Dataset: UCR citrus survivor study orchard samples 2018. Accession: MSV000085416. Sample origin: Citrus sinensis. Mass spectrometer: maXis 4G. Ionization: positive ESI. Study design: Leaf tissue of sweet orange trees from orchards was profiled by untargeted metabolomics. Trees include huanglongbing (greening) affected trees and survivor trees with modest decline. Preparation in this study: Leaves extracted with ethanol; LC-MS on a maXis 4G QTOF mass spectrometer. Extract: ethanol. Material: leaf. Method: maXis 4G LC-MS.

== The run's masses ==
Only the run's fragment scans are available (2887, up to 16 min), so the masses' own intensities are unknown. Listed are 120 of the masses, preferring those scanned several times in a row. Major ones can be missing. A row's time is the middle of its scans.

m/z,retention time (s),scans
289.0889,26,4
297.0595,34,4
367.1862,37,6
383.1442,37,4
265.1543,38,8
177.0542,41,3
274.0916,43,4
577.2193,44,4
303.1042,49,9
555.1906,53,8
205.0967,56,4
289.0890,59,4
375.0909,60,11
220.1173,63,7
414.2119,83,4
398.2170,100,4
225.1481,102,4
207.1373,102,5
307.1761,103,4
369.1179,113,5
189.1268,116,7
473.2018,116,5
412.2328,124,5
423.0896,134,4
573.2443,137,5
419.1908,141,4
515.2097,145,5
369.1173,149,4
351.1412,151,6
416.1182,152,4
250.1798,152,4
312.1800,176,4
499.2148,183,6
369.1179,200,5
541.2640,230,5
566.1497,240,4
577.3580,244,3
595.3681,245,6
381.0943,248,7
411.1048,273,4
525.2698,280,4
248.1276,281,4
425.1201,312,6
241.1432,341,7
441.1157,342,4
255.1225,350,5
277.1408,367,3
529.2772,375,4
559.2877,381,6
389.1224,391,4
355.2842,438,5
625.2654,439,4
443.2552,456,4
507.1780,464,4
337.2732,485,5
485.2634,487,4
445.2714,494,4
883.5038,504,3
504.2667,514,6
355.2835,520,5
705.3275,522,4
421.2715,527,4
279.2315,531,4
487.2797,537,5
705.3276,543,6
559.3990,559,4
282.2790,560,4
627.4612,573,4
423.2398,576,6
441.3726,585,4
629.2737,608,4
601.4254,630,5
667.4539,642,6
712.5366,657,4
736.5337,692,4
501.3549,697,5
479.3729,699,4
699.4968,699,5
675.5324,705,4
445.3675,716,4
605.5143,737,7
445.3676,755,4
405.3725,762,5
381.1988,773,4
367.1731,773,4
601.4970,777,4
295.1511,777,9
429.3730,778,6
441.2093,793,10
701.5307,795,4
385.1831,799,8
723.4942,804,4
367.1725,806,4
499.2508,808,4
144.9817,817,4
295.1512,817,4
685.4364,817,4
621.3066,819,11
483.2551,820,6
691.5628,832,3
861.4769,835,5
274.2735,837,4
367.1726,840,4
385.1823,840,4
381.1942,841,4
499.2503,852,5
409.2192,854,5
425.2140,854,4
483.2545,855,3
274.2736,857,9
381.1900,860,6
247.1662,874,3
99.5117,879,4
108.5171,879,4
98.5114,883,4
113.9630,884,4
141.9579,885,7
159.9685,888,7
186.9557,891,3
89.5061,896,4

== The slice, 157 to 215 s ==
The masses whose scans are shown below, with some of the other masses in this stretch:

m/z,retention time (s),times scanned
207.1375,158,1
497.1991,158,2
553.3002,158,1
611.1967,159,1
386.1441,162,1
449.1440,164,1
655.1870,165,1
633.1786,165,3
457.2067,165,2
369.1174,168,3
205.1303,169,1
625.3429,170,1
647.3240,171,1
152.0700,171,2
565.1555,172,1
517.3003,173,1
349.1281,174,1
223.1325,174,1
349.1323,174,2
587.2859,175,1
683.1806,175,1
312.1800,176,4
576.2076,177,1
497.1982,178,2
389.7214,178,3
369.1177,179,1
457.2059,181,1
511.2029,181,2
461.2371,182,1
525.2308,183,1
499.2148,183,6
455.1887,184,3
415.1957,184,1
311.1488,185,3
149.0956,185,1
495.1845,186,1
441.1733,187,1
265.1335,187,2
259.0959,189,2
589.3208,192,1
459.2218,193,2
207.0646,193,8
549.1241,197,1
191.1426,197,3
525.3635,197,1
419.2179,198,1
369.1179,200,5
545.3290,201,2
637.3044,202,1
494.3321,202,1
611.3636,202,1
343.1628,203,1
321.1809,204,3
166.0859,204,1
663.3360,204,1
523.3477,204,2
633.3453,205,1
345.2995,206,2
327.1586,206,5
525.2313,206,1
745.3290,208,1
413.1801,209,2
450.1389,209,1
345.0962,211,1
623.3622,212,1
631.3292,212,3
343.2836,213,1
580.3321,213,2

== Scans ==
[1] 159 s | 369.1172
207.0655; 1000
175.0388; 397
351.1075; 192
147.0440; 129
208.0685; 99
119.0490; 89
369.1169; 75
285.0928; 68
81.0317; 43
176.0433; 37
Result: Ion formula C17H21O9+; adduct and structure open. Estimated probability 1.00. Likely class: Cinnamic acids and derivatives.
Peaks: m/z 119.0490 C8H7O+; m/z 147.0440 C9H7O2+; m/z 175.0388 C10H7O3+; m/z 207.0655 C11H11O4+; m/z 351.1075 C17H19O8+ loss of H2O; m/z 369.1169 precursor

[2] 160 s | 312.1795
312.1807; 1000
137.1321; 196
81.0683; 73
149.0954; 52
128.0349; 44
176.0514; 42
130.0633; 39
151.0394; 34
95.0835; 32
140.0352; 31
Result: Best ion formula, uncertain: C16H26NO5+. This scan alone may not settle the call.

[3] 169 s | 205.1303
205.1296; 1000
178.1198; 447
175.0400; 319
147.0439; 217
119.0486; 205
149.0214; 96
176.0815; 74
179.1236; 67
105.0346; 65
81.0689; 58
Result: Ion formula C10H18N2NaO+; adduct and structure open. This scan alone may not settle the call.

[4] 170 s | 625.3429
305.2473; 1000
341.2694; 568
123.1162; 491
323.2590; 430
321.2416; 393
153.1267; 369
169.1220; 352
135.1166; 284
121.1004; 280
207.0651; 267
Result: By mass alone: 169.1220 C10H17O2+, 135.1166 C10H15+, 123.1162 C9H15+, 121.1004 C9H13+.

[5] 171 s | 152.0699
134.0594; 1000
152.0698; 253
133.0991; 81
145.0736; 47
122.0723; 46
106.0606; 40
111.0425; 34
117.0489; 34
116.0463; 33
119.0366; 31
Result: Likely formula C8H9NO2 ([M+H]+, ion C8H10NO2+). Estimated probability 0.78.
Peaks: m/z 134.0594 C8H8NO+ loss of H2O; m/z 152.0698 precursor

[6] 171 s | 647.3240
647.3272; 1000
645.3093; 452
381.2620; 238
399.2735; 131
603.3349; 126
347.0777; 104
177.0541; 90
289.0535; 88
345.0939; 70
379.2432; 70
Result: Precursor loses CO2 to 603.3349.

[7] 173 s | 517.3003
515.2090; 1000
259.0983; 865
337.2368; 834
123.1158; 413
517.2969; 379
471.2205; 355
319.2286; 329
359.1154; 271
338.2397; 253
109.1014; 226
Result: Best ion formula, uncertain: C26H45O10+. This scan alone may not settle the call.

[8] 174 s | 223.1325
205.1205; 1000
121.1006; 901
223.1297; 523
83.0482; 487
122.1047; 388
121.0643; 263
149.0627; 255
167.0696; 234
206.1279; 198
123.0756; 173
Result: Precursor loses H2O to 205.1205, C4H8 to 167.0696. Tentative formulas, best first: C13H19O3+, score 0.92. If C13H19O3+: assigned ions: 205.1205 C13H17O2+, 167.0696 C9H11O3+, 121.1006 C9H13+, 121.0643 C8H9O+, 83.0482 C5H7O+.

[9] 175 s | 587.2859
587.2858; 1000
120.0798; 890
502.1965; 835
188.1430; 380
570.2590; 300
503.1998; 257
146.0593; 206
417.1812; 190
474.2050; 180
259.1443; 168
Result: Likely formula C33H38N4O6 ([M+H]+, ion C33H39N4O6+). Estimated probability 0.87.
Peaks: m/z 120.0798 C8H10N+; m/z 146.0593 C9H8NO+; m/z 188.1430 C13H18N+; m/z 259.1443 C15H19N2O2+; m/z 474.2050 C32H28NO3+; m/z 502.1965 C28H28N3O6+ loss of C5H11N; m/z 570.2590 C33H36N3O6+ loss of NH3; m/z 587.2858 precursor

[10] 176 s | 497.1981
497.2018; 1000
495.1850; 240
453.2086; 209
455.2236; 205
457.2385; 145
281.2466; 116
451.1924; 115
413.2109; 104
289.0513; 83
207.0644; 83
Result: Precursor loses CO2 to 453.2086, CH2O2 to 451.1924.

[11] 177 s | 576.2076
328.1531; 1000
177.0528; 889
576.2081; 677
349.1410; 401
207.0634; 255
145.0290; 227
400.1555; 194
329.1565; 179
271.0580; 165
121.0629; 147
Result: Likely formula C28H33NO12 ([M+H]+, ion C28H34NO12+). Estimated probability 0.85.
Peaks: m/z 177.0528 C10H9O3+; m/z 207.0634 C11H11O4+; m/z 271.0580 C15H11O5+; m/z 328.1531 C19H22NO4+; m/z 349.1410 C22H21O4+; m/z 576.2081 precursor

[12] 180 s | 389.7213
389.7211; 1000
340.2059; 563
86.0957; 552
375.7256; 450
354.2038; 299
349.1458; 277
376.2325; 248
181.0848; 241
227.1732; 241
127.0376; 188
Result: By mass alone: 86.0957 C5H12N+.

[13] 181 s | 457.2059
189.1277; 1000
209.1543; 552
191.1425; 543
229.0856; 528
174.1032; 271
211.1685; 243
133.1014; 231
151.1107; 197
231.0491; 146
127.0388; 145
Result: Likely formula C22H32O10 ([M+H]+, ion C22H33O10+). Estimated probability 0.93.
Possible structures for C22H32O10 [M+H]+ (probability): CC1=CC(=O)CC(C)(C)C1C=CC(C)OC1OC(COC(=O)CC(=O)O)C(O)C(O)C1O (in silico): 19%; not listed: 81%
Peaks: m/z 127.0388 C6H7O3+; m/z 133.1014 C10H13+; m/z 151.1107 C10H15O+; m/z 174.1032 C12H14O+•; m/z 191.1425 C13H19O+; m/z 211.1685 C13H23O2+; m/z 229.0856 C14H13O3+; m/z 231.0491 C9H11O7+

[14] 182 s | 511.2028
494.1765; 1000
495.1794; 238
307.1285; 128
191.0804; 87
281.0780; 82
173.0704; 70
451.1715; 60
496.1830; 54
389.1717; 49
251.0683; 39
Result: Precursor loses NH3 to 494.1765. Tentative formulas, best first: C22H31N4O10+, score 0.35.

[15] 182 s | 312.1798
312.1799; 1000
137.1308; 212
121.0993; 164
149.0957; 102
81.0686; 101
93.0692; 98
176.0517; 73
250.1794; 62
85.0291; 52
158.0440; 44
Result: Ion formula C16H26NO5+; adduct and structure open. This scan alone may not settle the call. Estimated probability 0.91.
Possible structures for C16H25NO5 [M+H]+ (probability): CC(=O)OC(CC(=O)NCC=C(C)CCC=C(C)C)C(=O)O: 15%; CC(=O)OC(CC(=O)O)C(=O)NCC=C(C)CCC=C(C)C: 6%; CC(=O)OC(=O)CC(O)C(=O)NCC=C(C)CCC=C(C)C: 3%; not listed: 76%
Peaks: m/z 81.0686 C6H9+; m/z 93.0692 C7H9+; m/z 137.1308 C10H17+; m/z 149.0957 C10H13O+; m/z 158.0440 C6H8NO4+; m/z 250.1794 C15H24NO2+ loss of CH2O3; m/z 312.1799 precursor

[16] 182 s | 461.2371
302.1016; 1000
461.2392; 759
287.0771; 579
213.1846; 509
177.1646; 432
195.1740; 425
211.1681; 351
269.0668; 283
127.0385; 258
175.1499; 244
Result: No confident match or formula.

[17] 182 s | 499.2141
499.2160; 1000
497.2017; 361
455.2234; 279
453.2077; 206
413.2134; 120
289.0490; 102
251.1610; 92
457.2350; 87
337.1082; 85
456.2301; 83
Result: Best ion formula, uncertain: C22H36NaO11+. Estimated probability 0.65.
Peaks: m/z 251.1610 C13H24NaO3+; m/z 337.1082 C11H22NaO10+; m/z 413.2134 C19H34NaO8+ loss of C3H2O3; m/z 453.2077 C21H34NaO9+ loss of CH2O2; m/z 455.2234 C21H36NaO9+ loss of CO2; m/z 499.2160 precursor

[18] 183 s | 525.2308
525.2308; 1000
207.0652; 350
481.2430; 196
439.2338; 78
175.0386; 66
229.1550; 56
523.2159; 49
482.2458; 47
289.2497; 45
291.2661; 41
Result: Likely formula C24H38O11 ([M+Na]+, ion C24H38NaO11+). Estimated probability 0.77.
Peaks: m/z 175.0386 C10H7O3+; m/z 207.0652 C11H11O4+; m/z 229.1550 C14H22NaO+; m/z 525.2308 precursor

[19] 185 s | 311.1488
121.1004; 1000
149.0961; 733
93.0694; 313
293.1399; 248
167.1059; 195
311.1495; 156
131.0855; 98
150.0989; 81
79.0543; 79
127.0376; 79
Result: Ion formula C16H23O6+; adduct and structure open. Estimated probability 1.00.
Peaks: m/z 79.0543 C6H7+; m/z 93.0694 C7H9+; m/z 121.1004 C9H13+; m/z 127.0376 C6H7O3+; m/z 131.0855 C10H11+; m/z 149.0961 C10H13O+; m/z 167.1059 C10H15O2+; m/z 311.1495 precursor

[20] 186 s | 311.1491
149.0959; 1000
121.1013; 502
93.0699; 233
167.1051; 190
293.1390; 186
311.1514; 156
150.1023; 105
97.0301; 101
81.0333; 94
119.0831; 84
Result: Ion formula C16H23O6+; adduct and structure open. Estimated probability 1.00.
Peaks: m/z 81.0333 C5H5O+; m/z 93.0699 C7H9+; m/z 121.1013 C9H13+; m/z 149.0959 C10H13O+; m/z 167.1051 C10H15O2+

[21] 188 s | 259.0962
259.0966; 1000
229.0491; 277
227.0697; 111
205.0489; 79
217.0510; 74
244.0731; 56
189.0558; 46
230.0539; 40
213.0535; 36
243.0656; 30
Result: Ion formula C15H15O4+; adduct and structure open. Estimated probability 1.00. Likely class: Coumarins and derivatives.
Peaks: m/z 205.0489 C11H9O4+ loss of C4H6; m/z 213.0535 C13H9O3+ loss of C2H6O; m/z 227.0697 C14H11O3+ loss of CH4O; m/z 229.0491 C13H9O4+ loss of C2H6; m/z 244.0731 C14H12O4+•; m/z 259.0966 precursor

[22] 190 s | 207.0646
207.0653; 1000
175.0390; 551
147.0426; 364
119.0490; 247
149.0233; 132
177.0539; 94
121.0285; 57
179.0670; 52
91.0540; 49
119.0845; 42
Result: Ion formula C11H11O4+; adduct and structure open. Estimated probability 1.00. Likely class: Cinnamic acids and derivatives.
Peaks: m/z 91.0540 C7H7+; m/z 119.0490 C8H7O+ loss of C3H4O3; m/z 119.0845 C9H11+ loss of C2O4; m/z 121.0285 C7H5O2+ loss of C4H6O2; m/z 147.0426 C9H7O2+ loss of C2H4O2; m/z 149.0233 C8H5O3+ loss of C3H6O; m/z 175.0390 C10H7O3+ loss of CH4O; m/z 177.0539 C10H9O3+ loss of CH2O; m/z 207.0653 precursor

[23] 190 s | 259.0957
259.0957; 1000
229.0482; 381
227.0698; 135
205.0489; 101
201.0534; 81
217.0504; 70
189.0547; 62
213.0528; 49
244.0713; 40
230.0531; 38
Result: Ion formula C15H15O4+; adduct and structure open. Estimated probability 1.00.
Peaks: m/z 189.0547 C11H9O3+ loss of C4H6O; m/z 201.0534 C12H9O3+ loss of C3H6O; m/z 205.0489 C11H9O4+ loss of C4H6; m/z 213.0528 C13H9O3+ loss of C2H6O; m/z 227.0698 C14H11O3+ loss of CH4O; m/z 229.0482 C13H9O4+ loss of C2H6; m/z 244.0713 C14H12O4+•; m/z 259.0957 precursor

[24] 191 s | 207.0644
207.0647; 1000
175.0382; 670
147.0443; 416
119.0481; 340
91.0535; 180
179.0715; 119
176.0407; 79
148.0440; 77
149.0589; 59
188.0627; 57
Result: Ion formula C11H11O4+; adduct and structure open. Estimated probability 1.00. Likely class: Cinnamic acids and derivatives.
Peaks: m/z 91.0535 C7H7+; m/z 119.0481 C8H7O+ loss of C3H4O3; m/z 147.0443 C9H7O2+ loss of C2H4O2; m/z 149.0589 C9H9O2+ loss of C2H2O2; m/z 175.0382 C10H7O3+ loss of CH4O; m/z 207.0647 precursor

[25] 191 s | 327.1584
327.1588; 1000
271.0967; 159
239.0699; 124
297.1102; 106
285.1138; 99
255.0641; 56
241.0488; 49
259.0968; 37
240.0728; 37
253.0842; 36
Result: Likely formula C20H22O4 ([M+H]+, ion C20H23O4+). Estimated probability 0.98.
Possible structures for C20H22O4 [M+H]+ (probability): Dentatin, C=CC(C)(C)c1c2c(c(OC)c3ccc(=O)oc13)C=CC(C)(C)O2: 29%; C=CC(C)(C)c1c(OC)c2c(c3ccc(=O)oc13)OC(C)(C)C=C2: 17%; not listed: 54%
Peaks: m/z 239.0699 C15H11O3+ loss of C5H12O; m/z 241.0488 C14H9O4+ loss of C6H14; m/z 253.0842 C16H13O3+ loss of C4H10O; m/z 255.0641 C15H11O4+ loss of C5H12; m/z 259.0968 C15H15O4+ loss of C5H8; m/z 271.0967 C16H15O4+ loss of C4H8; m/z 297.1102 C18H17O4+ loss of C2H6; m/z 327.1588 precursor

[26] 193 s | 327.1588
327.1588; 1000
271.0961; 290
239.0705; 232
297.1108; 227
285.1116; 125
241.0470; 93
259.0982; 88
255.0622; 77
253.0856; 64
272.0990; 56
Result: Ion formula C20H23O4+; adduct and structure open. Estimated probability 1.00.
Peaks: m/z 239.0705 C15H11O3+ loss of C5H12O; m/z 241.0470 C14H9O4+ loss of C6H14; m/z 253.0856 C16H13O3+ loss of C4H10O; m/z 255.0622 C15H11O4+ loss of C5H12; m/z 271.0961 C16H15O4+ loss of C4H8; m/z 285.1116 C17H17O4+ loss of C3H6; m/z 297.1108 C18H17O4+ loss of C2H6; m/z 327.1588 precursor

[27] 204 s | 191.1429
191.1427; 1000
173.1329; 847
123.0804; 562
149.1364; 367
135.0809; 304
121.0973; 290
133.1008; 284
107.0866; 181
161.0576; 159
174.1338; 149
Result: Ion formula C13H19O+; adduct and structure open. This scan alone may not settle the call.

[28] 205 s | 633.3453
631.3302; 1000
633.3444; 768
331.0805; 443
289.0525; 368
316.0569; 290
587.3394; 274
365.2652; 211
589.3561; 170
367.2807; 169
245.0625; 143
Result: Precursor loses CO2 to 589.3561, CH2O2 to 587.3394.

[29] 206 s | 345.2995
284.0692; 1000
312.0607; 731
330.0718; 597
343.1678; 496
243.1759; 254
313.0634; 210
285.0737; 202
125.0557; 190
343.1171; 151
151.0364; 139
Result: Best ion formula, uncertain: C20H41O4+.

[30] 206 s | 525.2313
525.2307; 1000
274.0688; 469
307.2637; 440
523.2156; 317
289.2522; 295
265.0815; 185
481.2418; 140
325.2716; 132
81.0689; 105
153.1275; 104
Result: Best ion formula, uncertain: C26H37O11+.

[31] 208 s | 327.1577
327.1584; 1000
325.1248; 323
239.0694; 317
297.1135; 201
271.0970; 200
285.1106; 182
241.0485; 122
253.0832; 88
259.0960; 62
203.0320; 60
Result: Likely formula C20H22O4 ([M+H]+, ion C20H23O4+). Estimated probability 0.96.
Possible structures for C20H22O4 [M+H]+ (probability): Dentatin, C=CC(C)(C)c1c2c(c(OC)c3ccc(=O)oc13)C=CC(C)(C)O2: 29%; C=CC(C)(C)c1c(OC)c2c(c3ccc(=O)oc13)OC(C)(C)C=C2: 17%; not listed: 54%
Peaks: m/z 203.0320 C11H7O4+; m/z 239.0694 C15H11O3+ loss of C5H12O; m/z 241.0485 C14H9O4+ loss of C6H14; m/z 253.0832 C16H13O3+ loss of C4H10O; m/z 259.0960 C15H15O4+ loss of C5H8; m/z 285.1106 C17H17O4+ loss of C3H6; m/z 327.1584 precursor

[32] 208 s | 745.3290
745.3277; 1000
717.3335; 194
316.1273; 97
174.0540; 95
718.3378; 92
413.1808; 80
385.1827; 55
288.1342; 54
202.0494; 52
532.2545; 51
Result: Precursor loses CO to 717.3335.

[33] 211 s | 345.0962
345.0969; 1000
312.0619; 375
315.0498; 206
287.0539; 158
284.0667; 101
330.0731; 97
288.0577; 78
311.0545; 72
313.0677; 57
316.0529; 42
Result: Likely formula C18H16O7 ([M+H]+, ion C18H17O7+). Estimated probability 0.98.
Possible structures for C18H16O7 [M+H]+ (probability): Cirsilineol, COc1cc(-c2cc(=O)c3c(O)c(OC)c(OC)cc3o2)ccc1O: 22%; Eupatorin, COc1ccc(-c2cc(=O)c3c(O)c(OC)c(OC)cc3o2)cc1O: 12%; not listed: 66%
Peaks: m/z 284.0667 C16H12O5+•; m/z 287.0539 C15H11O6+ loss of C3H6O; m/z 311.0545 C17H11O6+; m/z 312.0619 C17H12O6+•; m/z 315.0498 C16H11O7+ loss of C2H6; m/z 330.0731 C17H14O7+•; m/z 345.0969 precursor

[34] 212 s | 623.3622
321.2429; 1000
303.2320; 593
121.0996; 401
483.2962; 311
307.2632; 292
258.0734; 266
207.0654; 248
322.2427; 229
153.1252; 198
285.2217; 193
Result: Not annotated.

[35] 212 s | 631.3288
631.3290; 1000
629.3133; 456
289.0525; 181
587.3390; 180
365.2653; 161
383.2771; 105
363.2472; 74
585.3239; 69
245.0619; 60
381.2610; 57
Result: Likely formula C29H52O13 ([M+Na]+, ion C29H52NaO13+). Estimated probability 0.78.
Peaks: m/z 245.0619 C8H14NaO7+; m/z 363.2472 C20H36NaO4+; m/z 585.3239 C28H50NaO11+ loss of CH2O2; m/z 587.3390 C28H52NaO11+ loss of CO2; m/z 631.3290 precursor

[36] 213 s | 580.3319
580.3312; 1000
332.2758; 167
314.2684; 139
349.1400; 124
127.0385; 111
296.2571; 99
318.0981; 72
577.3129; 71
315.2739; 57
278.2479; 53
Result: Ion formula C27H50NO12+; adduct and structure open. This scan alone may not settle the call. Estimated probability 0.91.
Peaks: m/z 127.0385 C6H7O3+; m/z 278.2479 C18H32NO+; m/z 296.2571 C18H34NO2+; m/z 314.2684 C18H36NO3+; m/z 332.2758 C18H38NO4+; m/z 580.3312 precursor

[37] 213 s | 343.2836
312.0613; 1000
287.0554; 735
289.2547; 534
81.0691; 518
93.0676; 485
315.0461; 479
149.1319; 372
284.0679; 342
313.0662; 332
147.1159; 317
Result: Best ion formula, uncertain: C20H39O4+. Much of the strong signal is not assigned to this ion.

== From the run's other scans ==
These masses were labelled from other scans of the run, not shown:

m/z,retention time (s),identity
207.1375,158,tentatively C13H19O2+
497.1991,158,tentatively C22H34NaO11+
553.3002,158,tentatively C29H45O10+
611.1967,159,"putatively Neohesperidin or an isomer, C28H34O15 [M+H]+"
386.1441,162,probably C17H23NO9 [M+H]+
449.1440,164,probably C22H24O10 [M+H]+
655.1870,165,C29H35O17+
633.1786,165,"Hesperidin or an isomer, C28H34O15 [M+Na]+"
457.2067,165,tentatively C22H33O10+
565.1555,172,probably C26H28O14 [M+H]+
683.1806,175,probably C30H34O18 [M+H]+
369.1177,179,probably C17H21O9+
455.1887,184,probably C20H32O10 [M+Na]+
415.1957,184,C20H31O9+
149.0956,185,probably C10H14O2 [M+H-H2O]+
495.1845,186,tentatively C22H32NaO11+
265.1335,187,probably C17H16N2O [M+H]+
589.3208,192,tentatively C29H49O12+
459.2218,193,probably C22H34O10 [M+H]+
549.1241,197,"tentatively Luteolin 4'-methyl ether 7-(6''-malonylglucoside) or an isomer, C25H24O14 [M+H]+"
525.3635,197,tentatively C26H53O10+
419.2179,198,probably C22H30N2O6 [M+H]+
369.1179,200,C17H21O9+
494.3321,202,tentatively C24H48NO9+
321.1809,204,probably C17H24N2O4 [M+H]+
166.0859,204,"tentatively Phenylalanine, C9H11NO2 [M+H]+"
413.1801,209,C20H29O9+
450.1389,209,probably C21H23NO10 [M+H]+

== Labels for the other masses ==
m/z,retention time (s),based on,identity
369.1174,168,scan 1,C17H21O9+
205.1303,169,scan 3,probably C10H18N2NaO+
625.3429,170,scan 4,unlabelled
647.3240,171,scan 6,unlabelled
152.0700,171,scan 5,probably C8H9NO2 [M+H]+
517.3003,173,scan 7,tentatively C26H45O10+
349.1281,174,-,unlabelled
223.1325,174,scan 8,unlabelled
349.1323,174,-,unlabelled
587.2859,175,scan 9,probably C33H38N4O6 [M+H]+
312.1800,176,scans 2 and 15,tentatively C16H26NO5+
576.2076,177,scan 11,probably C28H33NO12 [M+H]+
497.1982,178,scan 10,unlabelled
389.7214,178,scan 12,unlabelled
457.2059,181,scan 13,probably C22H32O10 [M+H]+
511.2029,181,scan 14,unlabelled
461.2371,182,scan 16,unlabelled
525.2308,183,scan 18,probably C24H38O11 [M+Na]+
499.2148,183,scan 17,tentatively C22H36NaO11+
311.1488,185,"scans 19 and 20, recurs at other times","C16H23O6+ (perhaps background, or a peak's tail)"
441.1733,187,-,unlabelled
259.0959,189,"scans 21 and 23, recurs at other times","C15H15O4+ (perhaps background, or a peak's tail)"
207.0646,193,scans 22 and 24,C11H11O4+
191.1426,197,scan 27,probably C13H19O+
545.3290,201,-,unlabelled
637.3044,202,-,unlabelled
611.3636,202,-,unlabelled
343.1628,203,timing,probably [M+Na]+ of the molecule that gives 321.1809 (C17H24N2O4)
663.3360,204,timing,probably [2M+Na]+ of the molecule that gives 321.1809 (C17H24N2O4)
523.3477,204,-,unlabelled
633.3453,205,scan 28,unlabelled
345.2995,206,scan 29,tentatively C20H41O4+
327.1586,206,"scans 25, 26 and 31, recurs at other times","probably C20H22O4 [M+H]+ (perhaps background, or a peak's tail)"
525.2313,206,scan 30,tentatively C26H37O11+
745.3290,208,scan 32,unlabelled
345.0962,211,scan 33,probably C18H16O7 [M+H]+
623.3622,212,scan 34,unlabelled
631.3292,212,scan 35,probably C29H52O13 [M+Na]+
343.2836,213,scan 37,tentatively C20H39O4+ (the spectrum may be mixed)
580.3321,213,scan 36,probably C27H50NO12+

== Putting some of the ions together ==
- At 204 s, 3 masses probably come from one molecule, C17H24N2O4: 321.1809 [M+H]+, 343.1628 [M+Na]+ and 663.3360 [2M+Na]+.